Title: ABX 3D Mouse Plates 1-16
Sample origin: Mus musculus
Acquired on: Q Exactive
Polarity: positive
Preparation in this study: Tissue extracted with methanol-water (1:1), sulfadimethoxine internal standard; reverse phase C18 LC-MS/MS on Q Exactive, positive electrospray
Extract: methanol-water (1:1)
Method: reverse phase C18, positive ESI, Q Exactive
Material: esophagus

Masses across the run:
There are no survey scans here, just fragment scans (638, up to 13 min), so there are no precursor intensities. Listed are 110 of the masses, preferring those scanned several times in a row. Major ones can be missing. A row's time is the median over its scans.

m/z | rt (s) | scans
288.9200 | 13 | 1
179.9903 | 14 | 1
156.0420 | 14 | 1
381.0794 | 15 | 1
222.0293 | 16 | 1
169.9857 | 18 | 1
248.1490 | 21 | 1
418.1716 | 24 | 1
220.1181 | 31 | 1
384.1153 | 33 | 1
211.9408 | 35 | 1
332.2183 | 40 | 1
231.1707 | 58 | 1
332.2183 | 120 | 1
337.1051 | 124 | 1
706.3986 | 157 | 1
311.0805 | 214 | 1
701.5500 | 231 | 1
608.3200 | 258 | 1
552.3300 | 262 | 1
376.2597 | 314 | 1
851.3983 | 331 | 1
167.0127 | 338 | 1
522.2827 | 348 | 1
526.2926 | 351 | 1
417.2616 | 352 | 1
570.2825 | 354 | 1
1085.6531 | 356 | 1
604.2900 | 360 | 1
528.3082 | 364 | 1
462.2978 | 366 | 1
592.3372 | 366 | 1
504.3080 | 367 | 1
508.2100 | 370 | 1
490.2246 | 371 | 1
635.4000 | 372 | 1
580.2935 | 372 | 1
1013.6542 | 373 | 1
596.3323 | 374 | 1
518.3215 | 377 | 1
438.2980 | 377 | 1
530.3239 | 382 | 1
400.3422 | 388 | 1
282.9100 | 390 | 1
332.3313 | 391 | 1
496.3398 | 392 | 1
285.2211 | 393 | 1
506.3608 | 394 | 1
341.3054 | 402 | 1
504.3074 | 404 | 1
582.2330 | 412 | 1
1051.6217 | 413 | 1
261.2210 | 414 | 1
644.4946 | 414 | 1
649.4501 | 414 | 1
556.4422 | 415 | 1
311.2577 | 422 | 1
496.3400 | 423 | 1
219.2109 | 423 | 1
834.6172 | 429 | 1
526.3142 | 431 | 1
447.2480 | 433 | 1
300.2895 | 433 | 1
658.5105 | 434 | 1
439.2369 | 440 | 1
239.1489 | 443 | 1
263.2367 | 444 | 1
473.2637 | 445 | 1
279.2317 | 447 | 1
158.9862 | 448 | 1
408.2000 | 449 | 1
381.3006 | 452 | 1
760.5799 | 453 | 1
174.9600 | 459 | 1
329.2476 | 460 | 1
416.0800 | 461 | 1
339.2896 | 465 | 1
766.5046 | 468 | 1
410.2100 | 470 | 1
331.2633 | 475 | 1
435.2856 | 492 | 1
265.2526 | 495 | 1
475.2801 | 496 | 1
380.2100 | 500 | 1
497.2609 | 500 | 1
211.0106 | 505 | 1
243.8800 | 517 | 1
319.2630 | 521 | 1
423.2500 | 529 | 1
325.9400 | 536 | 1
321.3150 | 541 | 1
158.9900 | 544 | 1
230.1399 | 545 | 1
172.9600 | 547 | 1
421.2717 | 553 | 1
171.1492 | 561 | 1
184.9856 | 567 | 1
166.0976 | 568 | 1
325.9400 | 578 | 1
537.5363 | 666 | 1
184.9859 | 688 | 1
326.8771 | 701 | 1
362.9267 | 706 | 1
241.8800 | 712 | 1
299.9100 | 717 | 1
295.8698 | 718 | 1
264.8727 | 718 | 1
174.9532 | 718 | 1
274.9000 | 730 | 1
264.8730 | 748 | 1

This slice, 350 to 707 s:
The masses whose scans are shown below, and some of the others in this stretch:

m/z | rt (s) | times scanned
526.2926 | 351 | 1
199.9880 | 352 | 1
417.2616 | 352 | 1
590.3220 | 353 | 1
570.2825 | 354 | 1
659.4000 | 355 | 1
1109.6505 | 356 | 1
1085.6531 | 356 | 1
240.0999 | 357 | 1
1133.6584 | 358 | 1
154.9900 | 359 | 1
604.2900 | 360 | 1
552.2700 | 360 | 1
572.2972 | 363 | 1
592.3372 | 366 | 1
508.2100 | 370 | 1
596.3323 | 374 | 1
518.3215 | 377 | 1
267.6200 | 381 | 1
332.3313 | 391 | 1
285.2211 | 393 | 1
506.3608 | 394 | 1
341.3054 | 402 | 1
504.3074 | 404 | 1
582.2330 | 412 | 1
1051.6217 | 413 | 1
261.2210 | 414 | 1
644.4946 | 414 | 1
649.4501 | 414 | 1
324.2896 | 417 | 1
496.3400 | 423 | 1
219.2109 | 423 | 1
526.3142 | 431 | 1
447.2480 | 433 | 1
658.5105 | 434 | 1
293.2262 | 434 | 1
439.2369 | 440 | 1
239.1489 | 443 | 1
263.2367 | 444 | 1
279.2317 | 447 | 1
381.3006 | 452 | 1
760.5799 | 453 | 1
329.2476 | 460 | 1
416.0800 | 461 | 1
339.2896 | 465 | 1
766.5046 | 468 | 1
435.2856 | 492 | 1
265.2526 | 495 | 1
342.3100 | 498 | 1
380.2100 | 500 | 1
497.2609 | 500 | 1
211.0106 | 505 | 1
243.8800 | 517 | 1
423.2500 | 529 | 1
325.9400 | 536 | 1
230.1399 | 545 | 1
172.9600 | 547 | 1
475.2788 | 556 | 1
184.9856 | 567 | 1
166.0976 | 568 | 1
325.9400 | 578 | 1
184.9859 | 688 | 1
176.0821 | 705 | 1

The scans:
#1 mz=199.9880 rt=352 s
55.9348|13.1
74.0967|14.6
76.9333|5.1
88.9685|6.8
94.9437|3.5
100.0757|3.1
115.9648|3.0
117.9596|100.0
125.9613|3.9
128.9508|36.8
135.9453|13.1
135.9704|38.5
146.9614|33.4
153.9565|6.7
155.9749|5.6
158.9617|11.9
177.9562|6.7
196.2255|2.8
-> Likely inorganic or metal-containing ion.

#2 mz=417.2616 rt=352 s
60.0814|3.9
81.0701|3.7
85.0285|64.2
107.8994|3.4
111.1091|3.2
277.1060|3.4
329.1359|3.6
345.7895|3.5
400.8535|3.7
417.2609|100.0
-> Ion C23H38NaO5+, likely [M+Na]+ of C23H38O5; structure open. A better scan would help confirm this.
Possible structures for C23H38O5 [M+Na]+ (probability): Gemeprost, CCCCC(C)(C)C(O)C=CC1C(O)CC(=O)C1CCCCC=CC(=O)OC, p=0.17; none of these, p=0.83
Assigned peaks: m/z 417.2609 C23H38NaO5+ (precursor); m/z 277.1060 C13H18NaO5+; m/z 85.0285 C4H5O2+; m/z 81.0701 C6H9+

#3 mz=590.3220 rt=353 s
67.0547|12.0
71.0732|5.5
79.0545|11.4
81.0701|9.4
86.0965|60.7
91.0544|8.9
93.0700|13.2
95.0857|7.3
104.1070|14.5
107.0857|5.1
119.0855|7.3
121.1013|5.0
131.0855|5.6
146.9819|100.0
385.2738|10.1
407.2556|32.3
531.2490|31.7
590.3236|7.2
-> Tentatively the lipid LPC 22:6 (C30H50NO7P, [M+Na]+).
Assigned peaks: m/z 590.3236 C30H50NNaO7P+ (precursor); m/z 531.2490 C27H41NaO7P+ (loss of C3H9N); m/z 385.2738 C25H37O3+; m/z 146.9819 C2H5NaO4P+; m/z 131.0855 C10H11+; m/z 121.1013 C9H13+; m/z 119.0855 C9H11+; m/z 107.0857 C8H11+; m/z 104.1070 C5H14NO+; m/z 95.0857 C7H11+; m/z 93.0700 C7H9+; m/z 91.0544 C7H7+; m/z 86.0965 C5H12N+; m/z 81.0701 C6H9+; m/z 79.0545 C6H7+; m/z 67.0547 C5H7+

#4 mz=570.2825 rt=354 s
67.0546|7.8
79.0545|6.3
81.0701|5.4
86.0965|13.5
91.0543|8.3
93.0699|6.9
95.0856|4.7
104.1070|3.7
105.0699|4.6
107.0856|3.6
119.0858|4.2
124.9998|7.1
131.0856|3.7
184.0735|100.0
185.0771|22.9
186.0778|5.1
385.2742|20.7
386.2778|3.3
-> Tentatively the lipid LPS 22:6 (C28H44NO9P, [M+H]+). A better scan would help confirm this.
Assigned peaks: m/z 385.2742 C25H37O3+; m/z 184.0735 C5H15NO4P+; m/z 124.9998 C2H6O4P+; m/z 119.0858 C9H11+; m/z 105.0699 C8H9+; m/z 95.0856 C7H11+; m/z 93.0699 C7H9+; m/z 91.0543 C7H7+; m/z 86.0965 C5H12N+; m/z 81.0701 C6H9+; m/z 79.0545 C6H7+; m/z 67.0546 C5H7+

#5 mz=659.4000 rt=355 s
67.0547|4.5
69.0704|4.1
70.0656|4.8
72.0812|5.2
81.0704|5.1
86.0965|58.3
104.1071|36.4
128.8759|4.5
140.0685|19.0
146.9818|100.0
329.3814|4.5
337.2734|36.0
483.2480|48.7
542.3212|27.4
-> Fragments with one fitting formula: 104.1071 C5H14NO+, 86.0965 C5H12N+, 81.0704 C6H9+, 72.0812 C4H10N+. Possible markers: 104.1071 (choline), 86.0965 (leucine or isoleucine immonium). No formula scored well. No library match.

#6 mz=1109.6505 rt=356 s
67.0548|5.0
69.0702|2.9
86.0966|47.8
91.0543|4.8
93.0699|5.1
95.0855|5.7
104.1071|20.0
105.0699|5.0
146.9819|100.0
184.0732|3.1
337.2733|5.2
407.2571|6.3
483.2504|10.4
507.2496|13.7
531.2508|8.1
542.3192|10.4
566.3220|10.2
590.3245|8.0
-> Tentative composition C56H100N2NaO14P2+. Class: Glycerophospholipids.
Assigned peaks: m/z 146.9819 C2H5NaO4P+; m/z 105.0699 C8H9+; m/z 104.1071 C5H14NO+; m/z 95.0855 C7H11+; m/z 93.0699 C7H9+; m/z 91.0543 C7H7+; m/z 86.0966 C5H12N+; m/z 67.0548 C5H7+

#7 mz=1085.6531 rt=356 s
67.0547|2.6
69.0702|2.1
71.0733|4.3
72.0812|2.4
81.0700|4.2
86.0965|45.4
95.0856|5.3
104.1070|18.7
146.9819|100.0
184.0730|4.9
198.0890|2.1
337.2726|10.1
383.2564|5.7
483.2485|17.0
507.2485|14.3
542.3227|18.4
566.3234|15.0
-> Tentatively the lipid LPC 19:3 (C27H50NO7P, [2M+Na]+). Another ion of the same compound would help confirm this.
Assigned peaks: m/z 337.2726 C19H38NaO3+; m/z 146.9819 C2H5NaO4P+; m/z 104.1070 C5H14NO+; m/z 95.0856 C7H11+; m/z 86.0965 C5H12N+; m/z 81.0700 C6H9+

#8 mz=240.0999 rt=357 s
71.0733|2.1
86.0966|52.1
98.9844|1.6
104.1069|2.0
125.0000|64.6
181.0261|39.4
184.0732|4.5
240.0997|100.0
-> [M]+ of C8H19NO5P; a weak lead is C[N+](C)(C)CCOP(=O)(O)OCCC=O or something close to it.
Assigned peaks: m/z 240.0997 C8H19NO5P+ (precursor); m/z 184.0732 C5H15NO4P+ (loss of C3H4O); m/z 181.0261 C5H10O5P+ (loss of C3H9N); m/z 125.0000 C2H6O4P+; m/z 86.0966 C5H12N+

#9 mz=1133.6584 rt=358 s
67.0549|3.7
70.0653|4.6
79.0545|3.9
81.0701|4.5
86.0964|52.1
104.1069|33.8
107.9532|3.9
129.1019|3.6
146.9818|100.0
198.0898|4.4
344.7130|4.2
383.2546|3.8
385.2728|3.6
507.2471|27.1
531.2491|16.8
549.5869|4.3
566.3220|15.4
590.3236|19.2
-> Fragments with one fitting formula: 104.1069 C5H14NO+, 86.0964 C5H12N+. Possible markers: 104.1069 (choline), 86.0964 (leucine or isoleucine immonium). No formula scored well. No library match.

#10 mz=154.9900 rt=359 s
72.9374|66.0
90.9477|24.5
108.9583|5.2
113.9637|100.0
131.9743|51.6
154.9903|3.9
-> Likely inorganic or metal-containing ion.

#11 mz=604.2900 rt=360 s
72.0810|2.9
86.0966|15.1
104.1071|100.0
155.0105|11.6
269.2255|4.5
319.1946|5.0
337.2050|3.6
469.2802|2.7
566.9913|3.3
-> Fragments with one fitting formula: 104.1071 C5H14NO+, 86.0966 C5H12N+. Possible markers: 104.1071 (choline), 86.0966 (leucine or isoleucine immonium). No formula scored well. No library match.

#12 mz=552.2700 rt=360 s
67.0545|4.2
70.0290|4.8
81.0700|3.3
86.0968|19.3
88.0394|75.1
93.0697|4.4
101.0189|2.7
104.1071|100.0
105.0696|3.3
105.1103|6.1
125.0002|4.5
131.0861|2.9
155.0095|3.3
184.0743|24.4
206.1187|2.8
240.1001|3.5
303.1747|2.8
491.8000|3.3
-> Fragments with one fitting formula: 104.1071 C5H14NO+, 88.0394 C3H6NO2+, 86.0968 C5H12N+. Possible markers: 104.1071 (choline). No formula scored well. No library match.

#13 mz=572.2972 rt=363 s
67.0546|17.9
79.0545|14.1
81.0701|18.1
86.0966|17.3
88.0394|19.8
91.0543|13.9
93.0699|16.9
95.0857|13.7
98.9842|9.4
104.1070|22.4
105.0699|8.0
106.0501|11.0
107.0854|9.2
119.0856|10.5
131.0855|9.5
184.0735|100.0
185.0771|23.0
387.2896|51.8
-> Tentatively the lipid LPS 22:5 (C28H46NO9P, [M+H]+).
Assigned peaks: m/z 387.2896 C25H39O3+; m/z 184.0735 C5H15NO4P+; m/z 131.0855 C10H11+; m/z 119.0856 C9H11+; m/z 107.0854 C8H11+; m/z 106.0501 C3H8NO3+; m/z 105.0699 C8H9+; m/z 104.1070 C5H14NO+; m/z 98.9842 H4O4P+; m/z 95.0857 C7H11+; m/z 93.0699 C7H9+; m/z 91.0543 C7H7+; m/z 88.0394 C3H6NO2+; m/z 86.0966 C5H12N+; m/z 81.0701 C6H9+; m/z 79.0545 C6H7+; m/z 67.0546 C5H7+

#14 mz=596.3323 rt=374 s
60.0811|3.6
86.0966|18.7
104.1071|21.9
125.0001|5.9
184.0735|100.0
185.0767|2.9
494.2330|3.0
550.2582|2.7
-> Tentative composition C29H52NNaO8P+. Another ion of the same compound would help confirm this.
Assigned peaks: m/z 104.1071 C5H14NO+; m/z 86.0966 C5H12N+

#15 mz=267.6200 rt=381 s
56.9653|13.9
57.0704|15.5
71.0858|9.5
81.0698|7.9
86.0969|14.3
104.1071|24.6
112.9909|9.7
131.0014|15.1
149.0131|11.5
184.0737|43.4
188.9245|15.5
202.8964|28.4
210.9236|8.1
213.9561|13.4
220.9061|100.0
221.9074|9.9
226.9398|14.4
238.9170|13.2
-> Fragments with one fitting formula: 57.0704 C4H9+. No formula scored well. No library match.

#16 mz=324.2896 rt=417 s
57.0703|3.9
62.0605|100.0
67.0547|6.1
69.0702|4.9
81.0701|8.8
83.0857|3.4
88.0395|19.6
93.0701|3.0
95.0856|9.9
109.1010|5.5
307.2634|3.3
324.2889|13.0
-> Tentatively the lipid NAE 18:2 (C20H37NO2, [M+H]+).
Assigned peaks: m/z 324.2889 C20H38NO2+ (precursor); m/z 109.1010 C8H13+; m/z 95.0856 C7H11+; m/z 88.0395 C3H6NO2+; m/z 81.0701 C6H9+; m/z 69.0702 C5H9+; m/z 67.0547 C5H7+; m/z 62.0605 C2H8NO+

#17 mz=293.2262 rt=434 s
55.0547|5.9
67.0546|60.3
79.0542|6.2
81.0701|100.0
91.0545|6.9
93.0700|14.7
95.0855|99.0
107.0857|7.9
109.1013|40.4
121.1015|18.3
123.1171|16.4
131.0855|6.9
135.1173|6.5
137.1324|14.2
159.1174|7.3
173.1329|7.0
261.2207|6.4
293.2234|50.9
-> Ranked ion formulas (unconfirmed): C22H29+, score 0.86. Under C22H29+: peaks explained: 173.1329 C13H17+, 159.1174 C12H15+, 137.1324 C10H17+, 135.1173 C10H15+, 131.0855 C10H11+, 123.1171 C9H15+, 121.1015 C9H13+, 109.1013 C8H13+, 107.0857 C8H11+, 95.0855 C7H11+, 93.0700 C7H9+, 91.0545 C7H7+, 81.0701 C6H9+, 79.0542 C6H7+, 67.0546 C5H7+, 55.0547 C4H7+. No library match.

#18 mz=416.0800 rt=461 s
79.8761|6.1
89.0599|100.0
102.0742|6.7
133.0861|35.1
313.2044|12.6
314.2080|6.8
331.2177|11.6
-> Fragments with one fitting formula: 133.0861 C6H13O3+, 89.0599 C4H9O2+. Possible markers: 133.0861 (polyethylene glycol unit), 89.0599 (polyethylene glycol unit). Ranked ion formulas (unconfirmed): C20H18NO7S+, score 0.52. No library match.

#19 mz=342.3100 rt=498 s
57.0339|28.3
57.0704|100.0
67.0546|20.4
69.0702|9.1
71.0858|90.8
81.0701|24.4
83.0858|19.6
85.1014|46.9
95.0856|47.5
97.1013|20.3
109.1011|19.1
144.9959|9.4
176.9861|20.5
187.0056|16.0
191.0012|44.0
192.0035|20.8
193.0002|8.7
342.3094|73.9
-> Fragments with one fitting formula: 109.1011 C8H13+, 97.1013 C7H13+, 95.0856 C7H11+, 85.1014 C6H13+, 83.0858 C6H11+, 81.0701 C6H9+, 71.0858 C5H11+, 69.0702 C5H9+, 67.0546 C5H7+, 57.0704 C4H9+, 57.0339 C3H5O+. No formula scored well. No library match.

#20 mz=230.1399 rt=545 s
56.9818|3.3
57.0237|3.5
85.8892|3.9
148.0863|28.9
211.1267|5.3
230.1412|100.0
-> Ion C12H16N5+, likely [M+H]+ of C12H15N5; structure open. A better scan would help confirm this.
Possible structures for C12H15N5 [M+H]+ (probability): Cc1cc(Nc2cc(C)nc(C)n2)nc(C)n1, p=0.17; Cc1cc(Nc2nc(C)cc(C)n2)nc(C)n1 (in silico), p=0.05; Cc1cc(C)nc(Nc2nc(C)cc(C)n2)n1, p=0.04; Cc1cc(C)nc(Cc2nc(C)nc(C)n2)n1, p=0.03; none of these, p=0.71
Assigned peaks: m/z 230.1412 C12H16N5+ (precursor); m/z 148.0863 C8H10N3+ (loss of C4H6N2)

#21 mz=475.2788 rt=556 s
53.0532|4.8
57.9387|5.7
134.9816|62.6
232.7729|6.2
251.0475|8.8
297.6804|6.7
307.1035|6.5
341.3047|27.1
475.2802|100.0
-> [M+Na]+ of C22H45O7P; a weak lead is CCCCCCCCCCCCCCCCCC(=O)OCC(O)COP(=O)(O)OC or something close to it.
Possible structures for C22H45O7P [M+Na]+ (probability): CCCCCCCCCCCCCCCCCC(=O)OCC(O)COP(=O)(O)OC, p=0.27; CCCCCCCCCCCCCCCCOCC(COP(=O)(O)OC)OC(C)=O (in silico), p=0.05; none of these, p=0.68
Assigned peaks: m/z 475.2802 C22H45NaO7P+ (precursor); m/z 341.3047 C21H41O3+; m/z 134.9816 CH5NaO4P+

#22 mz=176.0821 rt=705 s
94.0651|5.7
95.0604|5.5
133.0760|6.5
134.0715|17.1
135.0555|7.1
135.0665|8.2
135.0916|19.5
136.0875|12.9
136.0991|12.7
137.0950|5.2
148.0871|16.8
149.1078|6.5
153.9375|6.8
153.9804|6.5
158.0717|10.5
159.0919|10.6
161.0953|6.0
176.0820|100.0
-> Ion formula C9H10N3O+; adduct and structure open.

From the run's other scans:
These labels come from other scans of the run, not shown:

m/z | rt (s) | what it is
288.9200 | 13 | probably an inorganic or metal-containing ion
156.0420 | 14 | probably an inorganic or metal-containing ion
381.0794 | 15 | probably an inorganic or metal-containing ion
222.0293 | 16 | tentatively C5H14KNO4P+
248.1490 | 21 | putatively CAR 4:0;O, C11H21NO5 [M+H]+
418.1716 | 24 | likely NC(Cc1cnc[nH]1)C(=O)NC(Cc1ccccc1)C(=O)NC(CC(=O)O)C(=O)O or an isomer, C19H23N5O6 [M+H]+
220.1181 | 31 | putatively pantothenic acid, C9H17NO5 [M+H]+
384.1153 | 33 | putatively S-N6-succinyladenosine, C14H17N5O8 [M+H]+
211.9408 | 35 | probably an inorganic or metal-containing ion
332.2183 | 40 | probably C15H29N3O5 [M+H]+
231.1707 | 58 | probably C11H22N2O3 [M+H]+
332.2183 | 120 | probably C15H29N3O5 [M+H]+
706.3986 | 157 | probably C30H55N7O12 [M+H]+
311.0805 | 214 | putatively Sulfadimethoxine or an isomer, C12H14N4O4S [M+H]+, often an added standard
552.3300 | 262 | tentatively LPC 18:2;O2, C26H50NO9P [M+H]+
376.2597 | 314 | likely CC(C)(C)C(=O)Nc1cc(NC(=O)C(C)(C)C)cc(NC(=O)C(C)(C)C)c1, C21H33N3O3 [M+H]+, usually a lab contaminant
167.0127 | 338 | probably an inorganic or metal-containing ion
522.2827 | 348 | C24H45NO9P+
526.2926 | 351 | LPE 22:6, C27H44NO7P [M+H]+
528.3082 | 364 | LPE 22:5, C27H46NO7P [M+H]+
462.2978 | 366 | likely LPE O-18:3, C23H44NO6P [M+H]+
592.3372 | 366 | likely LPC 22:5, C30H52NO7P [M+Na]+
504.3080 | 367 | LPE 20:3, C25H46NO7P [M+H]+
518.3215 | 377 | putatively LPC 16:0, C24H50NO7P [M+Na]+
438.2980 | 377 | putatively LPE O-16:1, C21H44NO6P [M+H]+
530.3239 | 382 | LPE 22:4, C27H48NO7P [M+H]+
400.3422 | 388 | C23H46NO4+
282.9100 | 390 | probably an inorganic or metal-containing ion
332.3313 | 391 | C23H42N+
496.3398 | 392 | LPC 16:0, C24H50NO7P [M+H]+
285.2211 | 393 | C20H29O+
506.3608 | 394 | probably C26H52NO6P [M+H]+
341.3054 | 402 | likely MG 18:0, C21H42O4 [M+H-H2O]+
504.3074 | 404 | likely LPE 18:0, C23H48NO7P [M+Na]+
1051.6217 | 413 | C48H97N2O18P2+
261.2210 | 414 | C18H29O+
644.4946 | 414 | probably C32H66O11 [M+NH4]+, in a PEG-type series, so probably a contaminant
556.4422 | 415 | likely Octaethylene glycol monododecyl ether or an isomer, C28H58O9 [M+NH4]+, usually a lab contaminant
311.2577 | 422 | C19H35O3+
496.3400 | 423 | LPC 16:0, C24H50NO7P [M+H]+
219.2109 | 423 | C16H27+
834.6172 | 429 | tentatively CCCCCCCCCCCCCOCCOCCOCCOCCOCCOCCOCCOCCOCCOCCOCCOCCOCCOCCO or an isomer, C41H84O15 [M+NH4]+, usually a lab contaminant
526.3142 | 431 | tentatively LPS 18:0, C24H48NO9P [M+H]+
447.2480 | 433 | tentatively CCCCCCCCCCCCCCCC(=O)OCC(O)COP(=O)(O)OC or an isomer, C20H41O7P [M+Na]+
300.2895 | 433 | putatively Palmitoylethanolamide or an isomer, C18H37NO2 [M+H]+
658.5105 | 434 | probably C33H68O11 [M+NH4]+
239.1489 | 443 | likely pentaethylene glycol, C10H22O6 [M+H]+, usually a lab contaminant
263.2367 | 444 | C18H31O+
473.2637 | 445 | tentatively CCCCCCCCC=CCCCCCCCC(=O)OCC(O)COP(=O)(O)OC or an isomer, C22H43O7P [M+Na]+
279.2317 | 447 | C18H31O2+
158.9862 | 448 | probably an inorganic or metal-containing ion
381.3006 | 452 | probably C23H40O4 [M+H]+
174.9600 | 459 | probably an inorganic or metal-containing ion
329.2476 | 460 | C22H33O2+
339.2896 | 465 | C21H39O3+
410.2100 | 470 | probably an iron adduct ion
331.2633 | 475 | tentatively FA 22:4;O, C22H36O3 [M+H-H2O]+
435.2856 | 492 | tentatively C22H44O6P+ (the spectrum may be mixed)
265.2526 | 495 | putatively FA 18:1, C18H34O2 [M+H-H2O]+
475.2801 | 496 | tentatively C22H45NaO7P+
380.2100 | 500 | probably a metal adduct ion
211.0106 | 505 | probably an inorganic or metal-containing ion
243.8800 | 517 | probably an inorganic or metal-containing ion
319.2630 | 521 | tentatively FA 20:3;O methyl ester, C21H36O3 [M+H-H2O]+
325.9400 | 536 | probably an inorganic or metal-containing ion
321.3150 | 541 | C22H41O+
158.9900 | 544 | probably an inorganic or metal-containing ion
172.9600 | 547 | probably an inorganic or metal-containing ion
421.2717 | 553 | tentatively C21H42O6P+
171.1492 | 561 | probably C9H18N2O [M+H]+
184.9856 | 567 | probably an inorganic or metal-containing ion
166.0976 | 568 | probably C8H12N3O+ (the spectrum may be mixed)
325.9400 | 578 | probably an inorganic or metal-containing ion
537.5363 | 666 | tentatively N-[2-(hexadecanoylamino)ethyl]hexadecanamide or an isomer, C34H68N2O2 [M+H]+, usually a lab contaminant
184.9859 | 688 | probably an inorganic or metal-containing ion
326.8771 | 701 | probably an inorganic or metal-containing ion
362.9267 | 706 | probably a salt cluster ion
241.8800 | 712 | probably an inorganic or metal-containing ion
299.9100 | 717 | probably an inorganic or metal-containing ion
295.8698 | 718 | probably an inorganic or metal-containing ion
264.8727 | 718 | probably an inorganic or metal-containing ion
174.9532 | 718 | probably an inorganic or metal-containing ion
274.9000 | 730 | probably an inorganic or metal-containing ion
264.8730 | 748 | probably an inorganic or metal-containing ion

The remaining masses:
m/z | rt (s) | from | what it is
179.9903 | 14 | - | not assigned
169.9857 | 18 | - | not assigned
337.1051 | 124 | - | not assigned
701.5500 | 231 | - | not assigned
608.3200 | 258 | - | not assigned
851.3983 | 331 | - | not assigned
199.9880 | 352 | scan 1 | probably an inorganic or metal-containing ion
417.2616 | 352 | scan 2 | probably C23H38O5 [M+Na]+
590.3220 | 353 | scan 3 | tentatively LPC 22:6, C30H50NO7P [M+Na]+
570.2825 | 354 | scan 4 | tentatively LPS 22:6, C28H44NO9P [M+H]+
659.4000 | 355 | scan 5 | not assigned
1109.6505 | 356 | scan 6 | tentatively C56H100N2NaO14P2+
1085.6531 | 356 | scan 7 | tentatively LPC 19:3, C27H50NO7P [2M+Na]+
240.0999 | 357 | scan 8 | tentatively C[N+](C)(C)CCOP(=O)(O)OCCC=O or an isomer, C8H19NO5P [M]+
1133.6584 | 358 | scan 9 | not assigned
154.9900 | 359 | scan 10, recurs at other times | probably an inorganic or metal-containing ion (perhaps background, or a peak's tail)
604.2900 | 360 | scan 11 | not assigned
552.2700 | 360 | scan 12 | not assigned
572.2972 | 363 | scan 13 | tentatively LPS 22:5, C28H46NO9P [M+H]+
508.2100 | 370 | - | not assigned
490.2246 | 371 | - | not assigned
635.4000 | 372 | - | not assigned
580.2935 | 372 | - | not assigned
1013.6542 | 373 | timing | probably [2M+Na]+ of the molecule that gives 518.3215 (putatively LPC 16:0)
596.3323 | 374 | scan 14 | tentatively C29H52NNaO8P+
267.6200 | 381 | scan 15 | not assigned
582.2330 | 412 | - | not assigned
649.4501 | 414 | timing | probably [M+Na]+ of the molecule that gives 644.4946 (C32H66O11), in a PEG-type series, so probably a contaminant
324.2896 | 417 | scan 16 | tentatively NAE 18:2, C20H37NO2 [M+H]+
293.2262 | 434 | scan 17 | not assigned
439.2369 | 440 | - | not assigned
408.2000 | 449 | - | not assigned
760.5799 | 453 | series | probably an ethoxylated polymer, one of a series 44.026 Da apart in neutral mass
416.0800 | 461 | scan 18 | not assigned
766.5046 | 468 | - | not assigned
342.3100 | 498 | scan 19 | not assigned
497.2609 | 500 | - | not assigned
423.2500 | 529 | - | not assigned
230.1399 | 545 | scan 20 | probably C12H15N5 [M+H]+
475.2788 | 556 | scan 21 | tentatively CCCCCCCCCCCCCCCCCC(=O)OCC(O)COP(=O)(O)OC or an isomer, C22H45O7P [M+Na]+
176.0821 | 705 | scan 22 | probably C9H10N3O+

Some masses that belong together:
- At 377 s, 2 masses probably come from one molecule, putatively LPC 16:0 (C24H50NO7P): 518.3215 [M+Na]+ and 1013.6542 [2M+Na]+.
- At 414 s, 2 masses probably come from one molecule, C32H66O11, in a PEG-type series, so probably a contaminant: 644.4946 [M+NH4]+ and 649.4501 [M+Na]+.